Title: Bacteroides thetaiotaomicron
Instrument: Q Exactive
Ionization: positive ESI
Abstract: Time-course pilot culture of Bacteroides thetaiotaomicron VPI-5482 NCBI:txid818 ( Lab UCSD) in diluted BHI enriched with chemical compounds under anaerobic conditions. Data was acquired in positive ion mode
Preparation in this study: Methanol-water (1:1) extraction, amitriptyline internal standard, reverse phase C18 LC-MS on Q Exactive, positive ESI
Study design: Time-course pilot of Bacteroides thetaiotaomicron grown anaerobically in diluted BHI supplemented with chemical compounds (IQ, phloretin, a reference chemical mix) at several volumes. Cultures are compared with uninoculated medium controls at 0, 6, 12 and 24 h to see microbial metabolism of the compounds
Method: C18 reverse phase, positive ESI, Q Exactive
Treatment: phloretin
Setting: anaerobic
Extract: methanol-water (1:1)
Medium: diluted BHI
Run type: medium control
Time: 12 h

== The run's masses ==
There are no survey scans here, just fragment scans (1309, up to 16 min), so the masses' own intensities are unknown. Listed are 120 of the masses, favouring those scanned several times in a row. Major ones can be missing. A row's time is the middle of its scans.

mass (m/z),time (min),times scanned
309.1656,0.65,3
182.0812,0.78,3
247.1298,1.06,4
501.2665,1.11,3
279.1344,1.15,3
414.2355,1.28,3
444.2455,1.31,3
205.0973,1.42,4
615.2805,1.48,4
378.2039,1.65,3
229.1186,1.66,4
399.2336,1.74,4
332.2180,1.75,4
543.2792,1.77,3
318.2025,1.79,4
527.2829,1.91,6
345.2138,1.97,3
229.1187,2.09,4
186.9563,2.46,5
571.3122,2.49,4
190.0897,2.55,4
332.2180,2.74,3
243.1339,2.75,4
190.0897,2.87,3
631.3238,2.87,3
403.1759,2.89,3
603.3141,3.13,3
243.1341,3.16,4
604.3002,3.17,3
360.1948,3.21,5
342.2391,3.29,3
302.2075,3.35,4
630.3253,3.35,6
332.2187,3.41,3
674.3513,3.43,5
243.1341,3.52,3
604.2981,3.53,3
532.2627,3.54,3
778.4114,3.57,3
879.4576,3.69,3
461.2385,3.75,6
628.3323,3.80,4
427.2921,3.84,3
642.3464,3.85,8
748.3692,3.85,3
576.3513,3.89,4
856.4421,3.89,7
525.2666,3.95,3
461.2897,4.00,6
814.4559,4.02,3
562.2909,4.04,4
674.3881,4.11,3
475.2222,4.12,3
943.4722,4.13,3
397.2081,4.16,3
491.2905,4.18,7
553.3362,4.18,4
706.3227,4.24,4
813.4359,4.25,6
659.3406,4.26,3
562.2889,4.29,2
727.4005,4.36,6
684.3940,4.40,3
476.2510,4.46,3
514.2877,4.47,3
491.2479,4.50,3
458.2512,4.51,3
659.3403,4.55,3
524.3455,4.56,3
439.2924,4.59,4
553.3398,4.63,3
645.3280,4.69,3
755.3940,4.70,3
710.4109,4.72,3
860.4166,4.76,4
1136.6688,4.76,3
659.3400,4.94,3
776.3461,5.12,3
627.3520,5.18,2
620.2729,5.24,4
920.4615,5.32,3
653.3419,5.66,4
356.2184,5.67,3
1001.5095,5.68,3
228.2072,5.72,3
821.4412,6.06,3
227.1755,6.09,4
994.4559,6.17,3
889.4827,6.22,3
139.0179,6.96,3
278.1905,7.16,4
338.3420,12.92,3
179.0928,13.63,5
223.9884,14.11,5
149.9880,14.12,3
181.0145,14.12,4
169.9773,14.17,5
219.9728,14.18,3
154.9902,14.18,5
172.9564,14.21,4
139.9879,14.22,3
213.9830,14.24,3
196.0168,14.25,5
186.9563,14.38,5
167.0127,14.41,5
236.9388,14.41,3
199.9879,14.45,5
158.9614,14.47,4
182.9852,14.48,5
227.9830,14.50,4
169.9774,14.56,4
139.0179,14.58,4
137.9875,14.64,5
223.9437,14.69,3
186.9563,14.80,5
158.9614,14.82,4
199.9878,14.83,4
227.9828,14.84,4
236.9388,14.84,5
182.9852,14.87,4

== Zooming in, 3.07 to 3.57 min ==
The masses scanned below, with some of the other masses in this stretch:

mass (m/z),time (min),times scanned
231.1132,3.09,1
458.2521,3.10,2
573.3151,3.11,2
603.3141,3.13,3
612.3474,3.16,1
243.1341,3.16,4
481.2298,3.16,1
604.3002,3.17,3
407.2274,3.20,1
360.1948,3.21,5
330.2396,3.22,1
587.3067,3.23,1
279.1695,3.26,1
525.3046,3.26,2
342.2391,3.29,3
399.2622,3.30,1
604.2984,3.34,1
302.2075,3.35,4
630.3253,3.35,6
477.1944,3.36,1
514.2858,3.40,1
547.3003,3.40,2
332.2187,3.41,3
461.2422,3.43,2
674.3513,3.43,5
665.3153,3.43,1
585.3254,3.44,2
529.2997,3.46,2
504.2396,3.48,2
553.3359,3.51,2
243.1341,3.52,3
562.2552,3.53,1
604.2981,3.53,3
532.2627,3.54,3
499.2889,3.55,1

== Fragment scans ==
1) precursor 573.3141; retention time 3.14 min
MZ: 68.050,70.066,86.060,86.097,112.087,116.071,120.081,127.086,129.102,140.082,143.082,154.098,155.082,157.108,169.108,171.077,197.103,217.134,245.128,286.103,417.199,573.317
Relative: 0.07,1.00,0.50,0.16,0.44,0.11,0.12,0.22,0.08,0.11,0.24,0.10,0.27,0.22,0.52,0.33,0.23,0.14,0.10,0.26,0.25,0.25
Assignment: Tentatively NC(N)=NCCCC(N)C(=O)NCC(=O)N1CCCC1C(=O)NC(Cc1ccccc1)C(=O)N1CCCC1C(=O)O or a related isomer (C27H40N8O6, [M+H]+).
Peak formulas, by exact mass: 573.317 C27H41N8O6+ precursor | 417.199 C18H25N8O4+ | 286.103 C11H16N3O6+ | 245.128 C14H17N2O2+ | 217.134 C13H17N2O+ | 171.077 C7H11N2O3+ | 169.108 C7H13N4O+ | 157.108 C6H13N4O+ | 155.082 C7H11N2O2+ | 154.098 C7H12N3O+ | 143.082 C6H11N2O2+ | 140.082 C6H10N3O+ | 129.102 C6H13N2O+ | 127.086 C6H11N2O+ | 120.081 C8H10N+ | 116.071 C5H10NO2+ | 112.087 C5H10N3+ | 86.097 C5H12N+ | 86.060 C4H8NO+ | 70.066 C4H8N+ | 68.050 C4H6N+
Ranked candidates for C27H40N8O6 [M+H]+: NC(N)=NCCCC(N)C(=O)NCC(=O)N1CCCC1C(=O)NC(Cc1ccccc1)C(=O)N1CCCC1C(=O)O: 0.42 | something else: 0.58

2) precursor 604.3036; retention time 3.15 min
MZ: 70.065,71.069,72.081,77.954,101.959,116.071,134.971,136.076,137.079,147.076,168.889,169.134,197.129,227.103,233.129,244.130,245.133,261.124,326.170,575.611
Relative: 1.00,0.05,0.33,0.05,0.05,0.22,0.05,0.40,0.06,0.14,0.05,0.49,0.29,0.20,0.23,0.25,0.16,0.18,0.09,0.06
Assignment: Ion formula probably C26H43N7NaO8+. This ion alone may not settle the call.
Peak formulas, by exact mass: 233.129 C13H17N2O2+ | 197.129 C10H17N2O2+ | 169.134 C9H17N2O+ | 147.076 C5H11N2O3+ | 136.076 C8H10NO+ | 116.071 C5H10NO2+ | 72.081 C4H10N+ | 70.065 C4H8N+

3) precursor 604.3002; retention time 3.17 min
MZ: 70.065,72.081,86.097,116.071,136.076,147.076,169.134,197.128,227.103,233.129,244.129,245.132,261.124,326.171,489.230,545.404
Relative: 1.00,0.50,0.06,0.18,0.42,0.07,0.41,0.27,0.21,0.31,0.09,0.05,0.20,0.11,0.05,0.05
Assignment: Likely beta-casochemotide-1, CC(C)C(NC(=O)C1CCCN1C(=O)C(N)Cc1ccc(O)cc1)C(=O)NC(CCC(=O)O)C(=O)N1CCCC1C(=O)O or a close isomer (C29H41N5O9, [M+H]+). Likely class: Polypeptides.
Peak formulas, by exact mass: 326.171 C15H24N3O5+ | 261.124 C14H17N2O3+ | 245.132 C19H17+ | 244.129 C10H18N3O4+ | 233.129 C13H17N2O2+ | 227.103 C10H15N2O4+ | 197.128 C10H17N2O2+ | 169.134 C9H17N2O+ | 147.076 C5H11N2O3+ | 136.076 C8H10NO+ | 116.071 C5H10NO2+ | 86.097 C5H12N+ | 72.081 C4H10N+ | 70.065 C4H8N+

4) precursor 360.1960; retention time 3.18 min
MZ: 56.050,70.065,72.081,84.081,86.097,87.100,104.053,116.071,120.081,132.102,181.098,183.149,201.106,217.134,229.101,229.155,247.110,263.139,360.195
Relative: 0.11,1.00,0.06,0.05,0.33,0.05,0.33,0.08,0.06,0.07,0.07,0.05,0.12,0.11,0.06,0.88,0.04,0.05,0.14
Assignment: Likely formula C16H29N3O4S ([M+H]+, ion C16H30N3O4S+).
Peak formulas, by exact mass: 360.195 C16H30N3O4S+ precursor | 263.139 C14H19N2O3+ | 229.155 C11H21N2O3+ | 229.101 C10H17N2O2S+ | 217.134 C13H17N2O+ | 201.106 C9H17N2OS+ | 183.149 C10H19N2O+ | 181.098 C9H13N2O2+ | 132.102 C6H14NO2+ | 120.081 C8H10N+ | 116.071 C5H10NO2+ | 104.053 C4H10NS+ | 86.097 C5H12N+ | 84.081 C5H10N+ | 72.081 C4H10N+ | 70.065 C4H8N+ | 56.050 C3H6N+
Ranked candidates for C16H29N3O4S [M+H]+: Met-Pro-Leu, CSCCC(N)C(=O)N1CCCC1C(=O)NC(CC(C)C)C(=O)O: 0.20 | Met-Pro-Ile, CCC(C)C(NC(=O)C1CCCN1C(=O)C(N)CCSC)C(=O)O: 0.17 | something else: 0.63

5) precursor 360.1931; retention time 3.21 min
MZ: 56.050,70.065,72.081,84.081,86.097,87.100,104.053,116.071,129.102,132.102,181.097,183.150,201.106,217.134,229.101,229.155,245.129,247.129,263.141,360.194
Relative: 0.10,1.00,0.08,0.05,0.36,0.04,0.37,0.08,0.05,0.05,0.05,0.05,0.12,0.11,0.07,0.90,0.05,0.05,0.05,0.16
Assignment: Likely formula C16H29N3O4S ([M+H]+, ion C16H30N3O4S+).
Peak formulas, by exact mass: 360.194 C16H30N3O4S+ precursor | 245.129 C14H17N2O2+ | 229.155 C11H21N2O3+ | 229.101 C10H17N2O2S+ | 217.134 C13H17N2O+ | 201.106 C9H17N2OS+ | 183.150 C10H19N2O+ | 181.097 C9H13N2O2+ | 132.102 C6H14NO2+ | 129.102 C6H13N2O+ | 116.071 C5H10NO2+ | 104.053 C4H10NS+ | 86.097 C5H12N+ | 84.081 C5H10N+ | 72.081 C4H10N+ | 70.065 C4H8N+ | 56.050 C3H6N+
Ranked candidates for C16H29N3O4S [M+H]+: Met-Pro-Leu, CSCCC(N)C(=O)N1CCCC1C(=O)NC(CC(C)C)C(=O)O: 0.20 | Met-Pro-Ile, CCC(C)C(NC(=O)C1CCCN1C(=O)C(N)CCSC)C(=O)O: 0.17 | something else: 0.63

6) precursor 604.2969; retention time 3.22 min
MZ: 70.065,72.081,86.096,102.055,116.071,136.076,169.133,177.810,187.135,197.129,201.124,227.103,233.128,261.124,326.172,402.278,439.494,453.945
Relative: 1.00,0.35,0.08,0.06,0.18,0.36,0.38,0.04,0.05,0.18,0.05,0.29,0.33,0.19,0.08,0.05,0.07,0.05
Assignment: Likely beta-casochemotide-1, CC(C)C(NC(=O)C1CCCN1C(=O)C(N)Cc1ccc(O)cc1)C(=O)NC(CCC(=O)O)C(=O)N1CCCC1C(=O)O or a close isomer (C29H41N5O9, [M+H]+).
Peak formulas, by exact mass: 326.172 C15H24N3O5+ | 261.124 C14H17N2O3+ | 233.128 C13H17N2O2+ | 227.103 C10H15N2O4+ | 201.124 C9H17N2O3+ | 197.129 C10H17N2O2+ | 169.133 C9H17N2O+ | 136.076 C8H10NO+ | 116.071 C5H10NO2+ | 102.055 C4H8NO2+ | 86.096 C5H12N+ | 72.081 C4H10N+ | 70.065 C4H8N+

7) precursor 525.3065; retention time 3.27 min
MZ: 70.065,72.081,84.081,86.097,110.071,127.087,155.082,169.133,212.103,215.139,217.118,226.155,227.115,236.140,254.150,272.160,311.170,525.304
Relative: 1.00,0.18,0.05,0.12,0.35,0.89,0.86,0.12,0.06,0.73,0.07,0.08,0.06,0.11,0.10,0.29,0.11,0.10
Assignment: Ion formula probably C24H41N6O7+. A better scan would help confirm this.
Peak formulas, by exact mass: 525.304 C24H41N6O7+ precursor | 272.160 C12H22N3O4+ | 254.150 C12H20N3O3+ | 236.140 C12H18N3O2+ | 227.115 C9H15N4O3+ | 226.155 C11H20N3O2+ | 217.118 C9H17N2O4+ | 215.139 C10H19N2O3+ | 212.103 C9H14N3O3+ | 169.133 C9H17N2O+ | 155.082 C7H11N2O2+ | 127.087 C6H11N2O+ | 110.071 C5H8N3+ | 86.097 C5H12N+ | 84.081 C5H10N+ | 72.081 C4H10N+ | 70.065 C4H8N+

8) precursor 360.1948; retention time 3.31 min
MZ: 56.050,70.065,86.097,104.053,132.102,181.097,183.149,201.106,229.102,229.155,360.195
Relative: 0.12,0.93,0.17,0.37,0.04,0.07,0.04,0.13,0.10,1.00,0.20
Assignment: Likely formula C16H29N3O4S ([M+H]+, ion C16H30N3O4S+).
Peak formulas, by exact mass: 360.195 C16H30N3O4S+ precursor | 229.155 C11H21N2O3+ | 201.106 C9H17N2OS+ | 183.149 C10H19N2O+ | 181.097 C9H13N2O2+ | 132.102 C6H14NO2+ | 104.053 C4H10NS+ | 86.097 C5H12N+ | 70.065 C4H8N+ | 56.050 C3H6N+
Ranked candidates for C16H29N3O4S [M+H]+: Met-Pro-Leu, CSCCC(N)C(=O)N1CCCC1C(=O)NC(CC(C)C)C(=O)O: 0.20 | Met-Pro-Ile, CCC(C)C(NC(=O)C1CCCN1C(=O)C(N)CCSC)C(=O)O: 0.17 | something else: 0.63

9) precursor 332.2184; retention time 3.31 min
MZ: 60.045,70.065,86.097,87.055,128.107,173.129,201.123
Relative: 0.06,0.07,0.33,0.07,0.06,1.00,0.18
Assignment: Likely formula C15H29N3O5 ([M+H]+, ion C15H30N3O5+).
Peak formulas, by exact mass: 201.123 C9H17N2O3+ | 173.129 C8H17N2O2+ | 128.107 C7H14NO+ | 87.055 C3H7N2O+ | 86.097 C5H12N+ | 70.065 C4H8N+ | 60.045 C2H6NO+
Ranked candidates for C15H29N3O5 [M+H]+: Ser-Ile-Ile, CCC(C)C(NC(=O)C(NC(=O)C(N)CO)C(C)CC)C(=O)O: 0.16 | Ser-Ile-Leu, CCC(C)C(NC(=O)C(N)CO)C(=O)NC(CC(C)C)C(=O)O: 0.10 | Ser-Leu-Leu, CC(C)CC(NC(=O)C(CC(C)C)NC(=O)C(N)CO)C(=O)O: 0.04 | Ser-Leu-Ile, CCC(C)C(NC(=O)C(CC(C)C)NC(=O)C(N)CO)C(=O)O: 0.04 | something else: 0.66

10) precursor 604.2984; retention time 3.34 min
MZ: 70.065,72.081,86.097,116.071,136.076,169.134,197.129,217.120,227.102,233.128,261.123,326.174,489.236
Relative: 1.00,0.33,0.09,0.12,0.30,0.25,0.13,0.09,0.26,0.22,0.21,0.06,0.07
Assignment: Likely beta-casochemotide-1, CC(C)C(NC(=O)C1CCCN1C(=O)C(N)Cc1ccc(O)cc1)C(=O)NC(CCC(=O)O)C(=O)N1CCCC1C(=O)O or a close isomer (C29H41N5O9, [M+H]+).
Peak formulas, by exact mass: 489.236 C24H33N4O7+ | 261.123 C14H17N2O3+ | 233.128 C13H17N2O2+ | 227.102 C10H15N2O4+ | 197.129 C10H17N2O2+ | 169.134 C9H17N2O+ | 136.076 C8H10NO+ | 116.071 C5H10NO2+ | 86.097 C5H12N+ | 72.081 C4H10N+ | 70.065 C4H8N+

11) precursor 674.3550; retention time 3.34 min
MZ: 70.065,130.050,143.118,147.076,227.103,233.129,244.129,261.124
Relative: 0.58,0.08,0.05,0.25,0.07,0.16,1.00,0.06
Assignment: Tentatively CC(N)C(=O)NC(C(=O)N1CCCC1C(=O)NC(Cc1ccc(O)cc1)C(=O)N1CCCC1C(=O)NC(CCC(N)=O)C(=O)O)C(C)C or a related isomer (C32H47N7O9, [M+H]+).
Peak formulas, by exact mass: 261.124 C14H17N2O3+ | 244.129 C10H18N3O4+ | 233.129 C13H17N2O2+ | 147.076 C5H11N2O3+ | 143.118 C7H15N2O+ | 130.050 C5H8NO3+ | 70.065 C4H8N+

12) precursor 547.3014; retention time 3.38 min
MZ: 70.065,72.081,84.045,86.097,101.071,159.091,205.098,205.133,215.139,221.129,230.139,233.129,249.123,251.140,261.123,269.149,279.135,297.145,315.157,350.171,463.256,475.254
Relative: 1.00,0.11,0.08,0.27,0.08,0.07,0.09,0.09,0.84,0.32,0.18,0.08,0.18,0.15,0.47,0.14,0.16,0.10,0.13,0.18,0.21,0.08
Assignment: Ranked ion formulas (unconfirmed): C29H43N2O8+, score 0.52. Assuming C29H43N2O8+: assigned ions: 315.157 C14H23N2O6+, 297.145 C14H21N2O5+, 279.135 C14H19N2O4+, 269.149 C13H21N2O4+, 261.123 C14H17N2O3+, 251.140 C13H19N2O3+, 249.123 C13H17N2O3+, 233.129 C13H17N2O2+, 230.139 C11H20NO4+, 221.129 C12H17N2O2+, 215.139 C10H19N2O3+, 205.133 C12H17N2O+, 205.098 C11H13N2O2+, 159.091 C10H11N2+, 101.071 C4H9N2O+, 86.097 C5H12N+, 84.045 C4H6NO+, 72.081 C4H10N+, 70.065 C4H8N+.

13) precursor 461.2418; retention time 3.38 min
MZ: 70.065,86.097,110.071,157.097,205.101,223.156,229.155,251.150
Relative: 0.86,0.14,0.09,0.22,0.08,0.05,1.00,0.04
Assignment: Ion formula C20H37N4O6S+; adduct and structure open. Likely class: Carboxylic acids and derivatives. A better scan would help confirm this.
Peak formulas, by exact mass: 229.155 C11H21N2O3+ | 223.156 C11H19N4O+ | 157.097 C7H13N2O2+ | 110.071 C5H8N3+ | 86.097 C5H12N+ | 70.065 C4H8N+

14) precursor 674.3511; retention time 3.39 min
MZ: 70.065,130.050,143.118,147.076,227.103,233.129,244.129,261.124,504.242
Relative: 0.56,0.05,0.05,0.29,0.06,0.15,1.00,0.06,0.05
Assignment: Tentatively CC(N)C(=O)NC(C(=O)N1CCCC1C(=O)NC(Cc1ccc(O)cc1)C(=O)N1CCCC1C(=O)NC(CCC(N)=O)C(=O)O)C(C)C or a related isomer (C32H47N7O9, [M+H]+).
Peak formulas, by exact mass: 504.242 C19H34N7O9+ | 261.124 C14H17N2O3+ | 244.129 C10H18N3O4+ | 233.129 C13H17N2O2+ | 227.103 C10H15N2O4+ | 147.076 C5H11N2O3+ | 143.118 C7H15N2O+ | 130.050 C5H8NO3+ | 70.065 C4H8N+

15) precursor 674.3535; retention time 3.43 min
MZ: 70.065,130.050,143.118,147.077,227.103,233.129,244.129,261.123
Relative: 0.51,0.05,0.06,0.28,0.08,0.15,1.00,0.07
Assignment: Tentatively CC(N)C(=O)NC(C(=O)N1CCCC1C(=O)NC(Cc1ccc(O)cc1)C(=O)N1CCCC1C(=O)NC(CCC(N)=O)C(=O)O)C(C)C or a related isomer (C32H47N7O9, [M+H]+). Likely class: Carboxylic acids and derivatives.
Peak formulas, by exact mass: 261.123 C14H17N2O3+ | 244.129 C10H18N3O4+ | 233.129 C13H17N2O2+ | 227.103 C10H15N2O4+ | 147.077 C5H11N2O3+ | 143.118 C7H15N2O+ | 130.050 C5H8NO3+ | 70.065 C4H8N+

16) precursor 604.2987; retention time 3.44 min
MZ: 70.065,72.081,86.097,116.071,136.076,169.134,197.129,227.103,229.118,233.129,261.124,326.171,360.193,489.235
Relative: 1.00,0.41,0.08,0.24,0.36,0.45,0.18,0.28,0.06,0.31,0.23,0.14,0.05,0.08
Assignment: Likely beta-casochemotide-1, CC(C)C(NC(=O)C1CCCN1C(=O)C(N)Cc1ccc(O)cc1)C(=O)NC(CCC(=O)O)C(=O)N1CCCC1C(=O)O or a close isomer (C29H41N5O9, [M+H]+).
Peak formulas, by exact mass: 489.235 C24H33N4O7+ | 360.193 C19H26N3O4+ | 326.171 C15H24N3O5+ | 261.124 C14H17N2O3+ | 233.129 C13H17N2O2+ | 229.118 C10H17N2O4+ | 227.103 C10H15N2O4+ | 197.129 C10H17N2O2+ | 169.134 C9H17N2O+ | 136.076 C8H10NO+ | 116.071 C5H10NO2+ | 86.097 C5H12N+ | 72.081 C4H10N+ | 70.065 C4H8N+

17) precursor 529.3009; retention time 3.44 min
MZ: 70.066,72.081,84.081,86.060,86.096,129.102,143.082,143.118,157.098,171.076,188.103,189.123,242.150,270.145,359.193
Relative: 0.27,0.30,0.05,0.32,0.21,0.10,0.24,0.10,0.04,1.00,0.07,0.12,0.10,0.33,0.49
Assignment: Likely formula C23H40N6O8 ([M+H]+, ion C23H41N6O8+).
Peak formulas, by exact mass: 359.193 C15H27N4O6+ | 270.145 C12H20N3O4+ | 242.150 C11H20N3O3+ | 189.123 C8H17N2O3+ | 188.103 C7H14N3O3+ | 171.076 C7H11N2O3+ | 157.098 C7H13N2O2+ | 143.118 C7H15N2O+ | 143.082 C6H11N2O2+ | 129.102 C6H13N2O+ | 86.096 C5H12N+ | 86.060 C4H8NO+ | 84.081 C5H10N+ | 72.081 C4H10N+ | 70.066 C4H8N+

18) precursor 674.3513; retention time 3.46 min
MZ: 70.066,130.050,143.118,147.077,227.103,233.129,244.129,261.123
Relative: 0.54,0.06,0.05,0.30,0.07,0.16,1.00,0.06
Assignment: Tentatively CC(N)C(=O)NC(C(=O)N1CCCC1C(=O)NC(Cc1ccc(O)cc1)C(=O)N1CCCC1C(=O)NC(CCC(N)=O)C(=O)O)C(C)C or a related isomer (C32H47N7O9, [M+H]+).
Peak formulas, by exact mass: 261.123 C14H17N2O3+ | 244.129 C10H18N3O4+ | 233.129 C13H17N2O2+ | 227.103 C10H15N2O4+ | 147.077 C5H11N2O3+ | 143.118 C7H15N2O+ | 130.050 C5H8NO3+ | 70.066 C4H8N+

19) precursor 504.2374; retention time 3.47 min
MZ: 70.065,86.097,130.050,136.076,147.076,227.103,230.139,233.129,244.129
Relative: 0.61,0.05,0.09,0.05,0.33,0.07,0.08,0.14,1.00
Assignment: Ion formula probably C22H38N3O8S+. This ion alone may not settle the call.
Peak formulas, by exact mass: 244.129 C10H18N3O4+ | 233.129 C13H17N2O2+ | 230.139 C11H20NO4+ | 227.103 C10H15N2O4+ | 147.076 C5H11N2O3+ | 136.076 C8H10NO+ | 130.050 C5H8NO3+ | 86.097 C5H12N+ | 70.065 C4H8N+

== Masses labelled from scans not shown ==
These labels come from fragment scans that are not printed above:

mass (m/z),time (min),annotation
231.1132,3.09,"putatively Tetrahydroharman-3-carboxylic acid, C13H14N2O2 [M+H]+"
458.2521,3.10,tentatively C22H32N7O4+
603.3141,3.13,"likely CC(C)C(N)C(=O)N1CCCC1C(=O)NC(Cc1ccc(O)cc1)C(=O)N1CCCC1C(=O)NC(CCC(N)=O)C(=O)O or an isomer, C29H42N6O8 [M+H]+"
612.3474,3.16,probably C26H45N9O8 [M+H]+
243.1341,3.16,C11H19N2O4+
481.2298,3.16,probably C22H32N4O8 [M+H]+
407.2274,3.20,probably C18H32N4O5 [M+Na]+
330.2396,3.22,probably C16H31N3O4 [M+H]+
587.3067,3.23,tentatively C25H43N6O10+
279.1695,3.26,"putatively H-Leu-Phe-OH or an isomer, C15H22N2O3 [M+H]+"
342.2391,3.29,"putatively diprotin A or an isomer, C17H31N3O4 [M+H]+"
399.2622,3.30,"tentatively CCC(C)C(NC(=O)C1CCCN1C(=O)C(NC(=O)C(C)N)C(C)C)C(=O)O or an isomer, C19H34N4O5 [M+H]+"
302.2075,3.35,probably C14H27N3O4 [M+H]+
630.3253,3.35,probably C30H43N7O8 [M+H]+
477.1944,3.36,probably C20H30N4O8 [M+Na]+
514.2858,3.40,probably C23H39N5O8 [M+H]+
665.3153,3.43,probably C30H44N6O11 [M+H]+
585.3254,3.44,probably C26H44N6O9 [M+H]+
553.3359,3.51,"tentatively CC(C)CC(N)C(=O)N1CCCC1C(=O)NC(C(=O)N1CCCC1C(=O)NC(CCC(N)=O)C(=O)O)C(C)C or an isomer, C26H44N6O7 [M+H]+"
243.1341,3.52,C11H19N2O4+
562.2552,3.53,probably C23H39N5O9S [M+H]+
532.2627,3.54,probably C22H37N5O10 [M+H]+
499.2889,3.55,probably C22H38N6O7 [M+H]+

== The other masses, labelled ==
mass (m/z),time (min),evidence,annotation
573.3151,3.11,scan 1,"tentatively NC(N)=NCCCC(N)C(=O)NCC(=O)N1CCCC1C(=O)NC(Cc1ccccc1)C(=O)N1CCCC1C(=O)O or an isomer, C27H40N8O6 [M+H]+"
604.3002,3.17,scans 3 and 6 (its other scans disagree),"likely beta-casochemotide-1 or an isomer, C29H41N5O9 [M+H]+"
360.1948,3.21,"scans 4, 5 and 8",probably C16H29N3O4S [M+H]+
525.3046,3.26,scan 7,tentatively C24H41N6O7+
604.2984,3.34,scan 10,"likely beta-casochemotide-1 or an isomer, C29H41N5O9 [M+H]+"
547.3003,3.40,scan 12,unknown
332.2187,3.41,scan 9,probably C15H29N3O5 [M+H]+
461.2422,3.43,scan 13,probably C20H37N4O6S+
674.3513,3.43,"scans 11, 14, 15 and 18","tentatively CC(N)C(=O)NC(C(=O)N1CCCC1C(=O)NC(Cc1ccc(O)cc1)C(=O)N1CCCC1C(=O)NC(CCC(N)=O)C(=O)O)C(C)C or an isomer, C32H47N7O9 [M+H]+"
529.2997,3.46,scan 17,probably C23H40N6O8 [M+H]+
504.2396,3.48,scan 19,tentatively C22H38N3O8S+
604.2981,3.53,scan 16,"likely beta-casochemotide-1 or an isomer, C29H41N5O9 [M+H]+"